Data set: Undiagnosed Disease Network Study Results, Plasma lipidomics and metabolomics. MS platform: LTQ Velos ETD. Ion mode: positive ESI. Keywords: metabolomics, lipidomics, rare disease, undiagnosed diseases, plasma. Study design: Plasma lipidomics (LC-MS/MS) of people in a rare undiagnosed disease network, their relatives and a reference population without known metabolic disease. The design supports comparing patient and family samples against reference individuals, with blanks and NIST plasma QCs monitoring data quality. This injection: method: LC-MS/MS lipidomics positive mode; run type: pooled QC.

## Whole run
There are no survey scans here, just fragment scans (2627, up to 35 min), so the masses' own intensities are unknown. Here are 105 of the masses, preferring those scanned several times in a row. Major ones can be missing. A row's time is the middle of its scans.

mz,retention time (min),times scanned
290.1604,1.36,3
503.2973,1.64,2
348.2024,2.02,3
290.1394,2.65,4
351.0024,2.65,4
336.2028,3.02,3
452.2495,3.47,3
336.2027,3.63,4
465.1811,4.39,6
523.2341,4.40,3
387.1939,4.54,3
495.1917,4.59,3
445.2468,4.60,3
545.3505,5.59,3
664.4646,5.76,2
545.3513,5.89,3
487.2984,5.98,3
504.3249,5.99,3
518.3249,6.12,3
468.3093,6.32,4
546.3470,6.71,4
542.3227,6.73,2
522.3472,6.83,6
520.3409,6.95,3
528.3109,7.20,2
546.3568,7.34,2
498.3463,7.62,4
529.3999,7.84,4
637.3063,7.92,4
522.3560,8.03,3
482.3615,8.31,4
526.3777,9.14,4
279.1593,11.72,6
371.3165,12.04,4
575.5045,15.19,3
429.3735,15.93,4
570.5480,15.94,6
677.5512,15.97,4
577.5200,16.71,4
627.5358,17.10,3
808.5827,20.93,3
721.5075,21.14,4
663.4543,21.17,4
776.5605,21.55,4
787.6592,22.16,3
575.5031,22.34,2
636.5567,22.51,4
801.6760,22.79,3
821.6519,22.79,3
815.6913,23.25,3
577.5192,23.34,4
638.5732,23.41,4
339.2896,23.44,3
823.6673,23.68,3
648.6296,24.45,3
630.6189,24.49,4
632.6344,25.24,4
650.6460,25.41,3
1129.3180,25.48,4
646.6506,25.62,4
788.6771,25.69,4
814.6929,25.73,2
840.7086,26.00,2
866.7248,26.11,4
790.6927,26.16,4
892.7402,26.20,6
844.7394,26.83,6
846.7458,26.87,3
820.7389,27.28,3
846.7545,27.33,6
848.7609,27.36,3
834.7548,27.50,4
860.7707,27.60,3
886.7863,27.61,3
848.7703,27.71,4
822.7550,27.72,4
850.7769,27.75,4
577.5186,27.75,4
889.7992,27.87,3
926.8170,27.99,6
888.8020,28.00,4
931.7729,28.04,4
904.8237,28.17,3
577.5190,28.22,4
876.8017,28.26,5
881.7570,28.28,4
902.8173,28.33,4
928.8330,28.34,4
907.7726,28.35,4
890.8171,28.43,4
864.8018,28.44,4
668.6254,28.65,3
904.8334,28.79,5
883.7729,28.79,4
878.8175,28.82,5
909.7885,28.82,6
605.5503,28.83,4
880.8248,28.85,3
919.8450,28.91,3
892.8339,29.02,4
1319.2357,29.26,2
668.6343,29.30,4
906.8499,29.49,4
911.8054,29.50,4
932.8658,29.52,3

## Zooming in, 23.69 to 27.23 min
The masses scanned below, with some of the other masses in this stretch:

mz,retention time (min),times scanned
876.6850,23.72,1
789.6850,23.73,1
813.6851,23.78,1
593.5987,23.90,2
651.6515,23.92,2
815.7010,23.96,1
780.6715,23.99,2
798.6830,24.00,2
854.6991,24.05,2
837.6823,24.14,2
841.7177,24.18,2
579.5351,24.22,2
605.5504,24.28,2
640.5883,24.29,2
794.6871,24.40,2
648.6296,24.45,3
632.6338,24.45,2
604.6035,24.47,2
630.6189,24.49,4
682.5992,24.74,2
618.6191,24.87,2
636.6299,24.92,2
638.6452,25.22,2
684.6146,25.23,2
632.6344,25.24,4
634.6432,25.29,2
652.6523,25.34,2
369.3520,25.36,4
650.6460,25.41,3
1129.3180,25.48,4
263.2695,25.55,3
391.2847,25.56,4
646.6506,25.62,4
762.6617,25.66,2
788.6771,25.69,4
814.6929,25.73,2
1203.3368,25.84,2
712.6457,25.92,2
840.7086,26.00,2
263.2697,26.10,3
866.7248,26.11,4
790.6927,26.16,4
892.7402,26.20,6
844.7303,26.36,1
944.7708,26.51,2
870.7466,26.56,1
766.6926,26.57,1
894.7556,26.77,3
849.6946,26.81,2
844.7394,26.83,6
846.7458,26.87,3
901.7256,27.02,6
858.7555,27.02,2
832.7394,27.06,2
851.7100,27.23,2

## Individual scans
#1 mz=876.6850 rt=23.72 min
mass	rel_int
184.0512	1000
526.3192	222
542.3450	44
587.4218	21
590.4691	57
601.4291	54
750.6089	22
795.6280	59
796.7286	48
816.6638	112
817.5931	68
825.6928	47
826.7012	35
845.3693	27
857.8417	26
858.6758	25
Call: Ion formula probably C52H95NO7P+. This scan alone may not settle the call.

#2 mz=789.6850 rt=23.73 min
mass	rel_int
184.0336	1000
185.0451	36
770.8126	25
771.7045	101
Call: Ion formula probably C45H94N2O6P+. This scan alone may not settle the call. Much of the strong signal is not assigned to this ion.

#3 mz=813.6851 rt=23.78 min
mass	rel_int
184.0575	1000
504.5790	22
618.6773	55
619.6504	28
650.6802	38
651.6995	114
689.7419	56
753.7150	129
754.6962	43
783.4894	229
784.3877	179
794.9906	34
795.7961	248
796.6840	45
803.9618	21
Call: Ion formula probably C47H94N2O6P+. This scan alone may not settle the call. Much of the strong signal is not assigned to this ion.

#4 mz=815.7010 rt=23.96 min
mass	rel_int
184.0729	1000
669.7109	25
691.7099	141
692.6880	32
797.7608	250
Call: Lipid: SM 42:1;O2 (C47H95N2O6P, [M+H]+). Only the total of carbons and double bonds is known.
Peak formulas, by exact mass: m/z 691.7099 C45H91N2O2+; m/z 184.0729 C5H15NO4P+

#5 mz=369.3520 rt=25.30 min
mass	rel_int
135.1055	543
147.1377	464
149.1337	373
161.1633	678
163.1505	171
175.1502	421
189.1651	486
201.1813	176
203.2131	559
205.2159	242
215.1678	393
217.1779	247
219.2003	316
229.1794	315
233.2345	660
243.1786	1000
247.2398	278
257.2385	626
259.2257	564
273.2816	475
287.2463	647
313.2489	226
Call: Ion formula probably C27H45+. This scan alone may not settle the call. Much of the strong signal is not assigned to this ion.

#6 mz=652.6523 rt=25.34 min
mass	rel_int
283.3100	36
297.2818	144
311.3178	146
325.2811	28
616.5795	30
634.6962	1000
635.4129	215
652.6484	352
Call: Ion formula probably C42H84NO3+. What was isolated is the M+2 isotope of that ion.

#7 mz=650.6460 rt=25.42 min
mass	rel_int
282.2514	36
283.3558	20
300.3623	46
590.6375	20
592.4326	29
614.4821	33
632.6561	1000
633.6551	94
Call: Composition C42H84NO3+; not identified further. This scan alone may not settle the call. Much of the strong signal is not assigned to this ion.

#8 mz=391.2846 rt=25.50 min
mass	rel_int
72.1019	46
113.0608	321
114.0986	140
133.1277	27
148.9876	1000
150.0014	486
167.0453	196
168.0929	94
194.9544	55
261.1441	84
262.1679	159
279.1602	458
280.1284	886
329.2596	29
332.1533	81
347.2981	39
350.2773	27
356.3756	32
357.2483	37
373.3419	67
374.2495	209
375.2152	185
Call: Ion formula probably C24H39O4+. Much of the strong signal is not assigned to this ion.

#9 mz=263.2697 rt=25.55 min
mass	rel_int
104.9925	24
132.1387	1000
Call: Ion formula probably C14H35N2O2+.
Peak formulas, by exact mass: m/z 132.1387 C7H18NO+

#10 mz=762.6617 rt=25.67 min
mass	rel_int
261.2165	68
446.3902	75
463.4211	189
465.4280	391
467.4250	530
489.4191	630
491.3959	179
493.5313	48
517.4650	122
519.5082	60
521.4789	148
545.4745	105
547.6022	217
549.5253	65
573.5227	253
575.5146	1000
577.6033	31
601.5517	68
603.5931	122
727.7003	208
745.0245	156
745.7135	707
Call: Ion formula probably C47H88NO6+.

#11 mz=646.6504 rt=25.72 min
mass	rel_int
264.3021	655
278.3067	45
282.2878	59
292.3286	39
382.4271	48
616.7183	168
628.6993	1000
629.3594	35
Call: Composition C43H84NO2+; not identified further. This scan alone may not settle the call. Much of the strong signal is not assigned to this ion.

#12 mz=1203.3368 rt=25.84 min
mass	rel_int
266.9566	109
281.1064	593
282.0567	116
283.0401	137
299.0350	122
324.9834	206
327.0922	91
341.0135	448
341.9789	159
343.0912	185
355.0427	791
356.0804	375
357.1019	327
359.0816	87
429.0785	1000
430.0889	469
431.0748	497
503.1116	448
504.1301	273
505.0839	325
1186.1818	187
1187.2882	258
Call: Likely siloxane background ion. This scan alone may not settle the call.

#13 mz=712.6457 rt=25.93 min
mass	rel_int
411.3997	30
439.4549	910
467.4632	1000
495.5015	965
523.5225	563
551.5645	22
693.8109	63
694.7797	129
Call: Composition C43H86NO6+; not identified further. This scan alone may not settle the call.

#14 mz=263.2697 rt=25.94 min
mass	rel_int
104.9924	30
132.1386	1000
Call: Ion formula probably C14H35N2O2+.
Peak formulas, by exact mass: m/z 132.1386 C7H18NO+

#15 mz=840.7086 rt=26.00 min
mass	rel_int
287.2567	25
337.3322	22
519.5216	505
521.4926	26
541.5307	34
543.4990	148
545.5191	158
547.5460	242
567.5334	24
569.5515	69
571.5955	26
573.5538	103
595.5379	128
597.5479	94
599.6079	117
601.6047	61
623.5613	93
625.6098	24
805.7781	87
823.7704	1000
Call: Ion formula probably C53H94NO6+.

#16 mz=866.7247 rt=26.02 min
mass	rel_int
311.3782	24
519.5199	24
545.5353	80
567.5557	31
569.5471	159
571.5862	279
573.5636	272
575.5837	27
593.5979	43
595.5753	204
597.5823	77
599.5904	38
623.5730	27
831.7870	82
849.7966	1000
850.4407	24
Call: Ion formula probably C55H96NO6+. Much of the strong signal is not assigned to this ion.

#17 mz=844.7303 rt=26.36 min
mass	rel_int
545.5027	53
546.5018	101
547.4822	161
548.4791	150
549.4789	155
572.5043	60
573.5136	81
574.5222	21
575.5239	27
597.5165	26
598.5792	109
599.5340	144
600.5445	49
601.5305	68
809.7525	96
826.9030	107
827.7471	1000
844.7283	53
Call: Ion formula probably C53H96NO6+. What was isolated is the M+2 isotope of that ion.

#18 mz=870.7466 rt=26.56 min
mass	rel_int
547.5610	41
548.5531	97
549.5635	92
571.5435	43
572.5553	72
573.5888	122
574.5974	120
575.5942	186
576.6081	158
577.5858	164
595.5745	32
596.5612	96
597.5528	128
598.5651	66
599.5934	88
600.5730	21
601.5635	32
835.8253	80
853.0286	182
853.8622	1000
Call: Ion formula probably C55H98NO6+. What was isolated is the M+2 isotope of that ion.

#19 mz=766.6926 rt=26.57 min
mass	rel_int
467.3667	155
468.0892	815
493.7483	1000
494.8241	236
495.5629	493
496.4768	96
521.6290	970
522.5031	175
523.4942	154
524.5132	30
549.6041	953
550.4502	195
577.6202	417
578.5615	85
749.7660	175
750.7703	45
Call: Ion formula probably C47H92NO6+. This scan alone may not settle the call.

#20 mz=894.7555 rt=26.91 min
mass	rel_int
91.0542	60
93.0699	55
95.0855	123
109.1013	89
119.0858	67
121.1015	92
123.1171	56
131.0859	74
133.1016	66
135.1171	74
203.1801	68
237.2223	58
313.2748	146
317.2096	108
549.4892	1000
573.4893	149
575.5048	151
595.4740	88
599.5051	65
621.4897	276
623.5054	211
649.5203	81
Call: triacylglycerol; TG 54:7; C57H96O6; [M+NH4]+.
Peak formulas, by exact mass: m/z 649.5203 C43H69O4+; m/z 623.5054 C41H67O4+; m/z 621.4897 C41H65O4+; m/z 599.5051 C39H67O4+; m/z 595.4740 C39H63O4+; m/z 575.5048 C37H67O4+; m/z 573.4893 C37H65O4+; m/z 549.4892 C35H65O4+; m/z 313.2748 C19H37O3+; m/z 237.2223 C16H29O+; m/z 203.1801 C15H23+; m/z 135.1171 C10H15+; m/z 133.1016 C10H13+; m/z 131.0859 C10H11+; m/z 123.1171 C9H15+; m/z 121.1015 C9H13+; m/z 119.0858 C9H11+; m/z 109.1013 C8H13+; m/z 95.0855 C7H11+; m/z 93.0699 C7H9+; m/z 91.0542 C7H7+

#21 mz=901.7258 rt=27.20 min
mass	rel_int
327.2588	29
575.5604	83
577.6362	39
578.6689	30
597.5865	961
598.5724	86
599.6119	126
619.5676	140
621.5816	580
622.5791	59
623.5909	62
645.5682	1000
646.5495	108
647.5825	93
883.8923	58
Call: Composition C57H98NaO6+; not identified further. This scan alone may not settle the call.

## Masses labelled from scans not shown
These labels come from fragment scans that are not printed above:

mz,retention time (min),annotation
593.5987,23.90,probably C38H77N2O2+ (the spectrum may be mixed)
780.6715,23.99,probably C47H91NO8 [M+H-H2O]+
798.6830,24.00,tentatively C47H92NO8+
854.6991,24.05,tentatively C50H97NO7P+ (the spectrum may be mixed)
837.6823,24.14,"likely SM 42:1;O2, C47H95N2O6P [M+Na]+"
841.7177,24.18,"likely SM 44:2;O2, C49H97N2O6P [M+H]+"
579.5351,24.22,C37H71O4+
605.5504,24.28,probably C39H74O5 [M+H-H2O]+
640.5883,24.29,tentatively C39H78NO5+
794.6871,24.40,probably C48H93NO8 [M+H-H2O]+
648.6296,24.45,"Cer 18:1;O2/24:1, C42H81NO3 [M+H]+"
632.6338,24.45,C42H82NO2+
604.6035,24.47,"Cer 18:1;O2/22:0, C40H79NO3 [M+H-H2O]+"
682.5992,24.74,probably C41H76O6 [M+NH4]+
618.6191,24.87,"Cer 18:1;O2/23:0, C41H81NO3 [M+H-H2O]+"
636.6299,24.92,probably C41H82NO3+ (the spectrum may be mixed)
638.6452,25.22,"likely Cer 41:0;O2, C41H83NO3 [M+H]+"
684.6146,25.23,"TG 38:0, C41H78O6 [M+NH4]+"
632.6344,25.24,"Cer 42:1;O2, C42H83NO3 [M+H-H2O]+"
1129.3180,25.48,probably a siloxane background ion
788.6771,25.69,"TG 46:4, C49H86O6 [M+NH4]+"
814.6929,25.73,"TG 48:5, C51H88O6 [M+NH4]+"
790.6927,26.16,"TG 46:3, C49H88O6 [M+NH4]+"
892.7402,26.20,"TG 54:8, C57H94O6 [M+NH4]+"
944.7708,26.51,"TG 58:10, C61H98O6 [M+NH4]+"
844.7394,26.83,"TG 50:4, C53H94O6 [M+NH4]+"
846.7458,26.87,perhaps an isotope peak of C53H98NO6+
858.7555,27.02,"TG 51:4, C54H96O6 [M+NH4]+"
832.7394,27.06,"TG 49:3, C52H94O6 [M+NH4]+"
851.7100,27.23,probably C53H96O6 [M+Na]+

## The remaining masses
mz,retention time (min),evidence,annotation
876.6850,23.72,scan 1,tentatively C52H95NO7P+
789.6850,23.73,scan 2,tentatively C45H94N2O6P+ (the spectrum may be mixed)
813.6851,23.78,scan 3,tentatively C47H94N2O6P+ (the spectrum may be mixed)
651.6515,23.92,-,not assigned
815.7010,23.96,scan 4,"SM 42:1;O2, C47H95N2O6P [M+H]+"
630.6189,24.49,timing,probably [M+H-H2O]+ of the molecule that gives 648.6296 (Cer 18:1;O2/24:1)
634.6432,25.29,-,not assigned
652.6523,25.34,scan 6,perhaps an isotope peak of C42H84NO3+
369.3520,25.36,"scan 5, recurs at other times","tentatively C27H45+ (the spectrum may be mixed) (perhaps background, or a peak's tail)"
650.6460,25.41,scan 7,probably C42H84NO3+ (the spectrum may be mixed)
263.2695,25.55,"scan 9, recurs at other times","tentatively C14H35N2O2+ (perhaps background, or a peak's tail)"
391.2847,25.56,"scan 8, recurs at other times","tentatively C24H39O4+ (the spectrum may be mixed) (perhaps background, or a peak's tail)"
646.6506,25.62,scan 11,probably C43H84NO2+ (the spectrum may be mixed)
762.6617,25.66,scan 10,tentatively C47H88NO6+
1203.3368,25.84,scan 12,probably a siloxane background ion
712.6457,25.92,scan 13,probably C43H86NO6+
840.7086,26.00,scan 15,tentatively C53H94NO6+
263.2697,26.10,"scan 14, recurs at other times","tentatively C14H35N2O2+ (perhaps background, or a peak's tail)"
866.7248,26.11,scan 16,tentatively C55H96NO6+ (the spectrum may be mixed)
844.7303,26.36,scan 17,perhaps an isotope peak of C53H96NO6+
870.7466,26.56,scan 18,perhaps an isotope peak of C55H98NO6+
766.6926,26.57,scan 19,tentatively C47H92NO6+
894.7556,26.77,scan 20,"TG 54:7, C57H96O6 [M+NH4]+"
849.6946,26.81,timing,probably [M+Na]+ of the molecule that gives 844.7394 (TG 50:4)
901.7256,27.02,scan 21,probably C57H98NaO6+

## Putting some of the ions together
- At 24.45 min, 2 masses probably come from one molecule, Cer 18:1;O2/24:1 (C42H81NO3): 648.6296 [M+H]+ and 630.6189 [M+H-H2O]+.
- At 26.83 min, 2 masses probably come from one molecule, TG 50:4 (C53H94O6): 844.7394 [M+NH4]+ and 849.6946 [M+Na]+.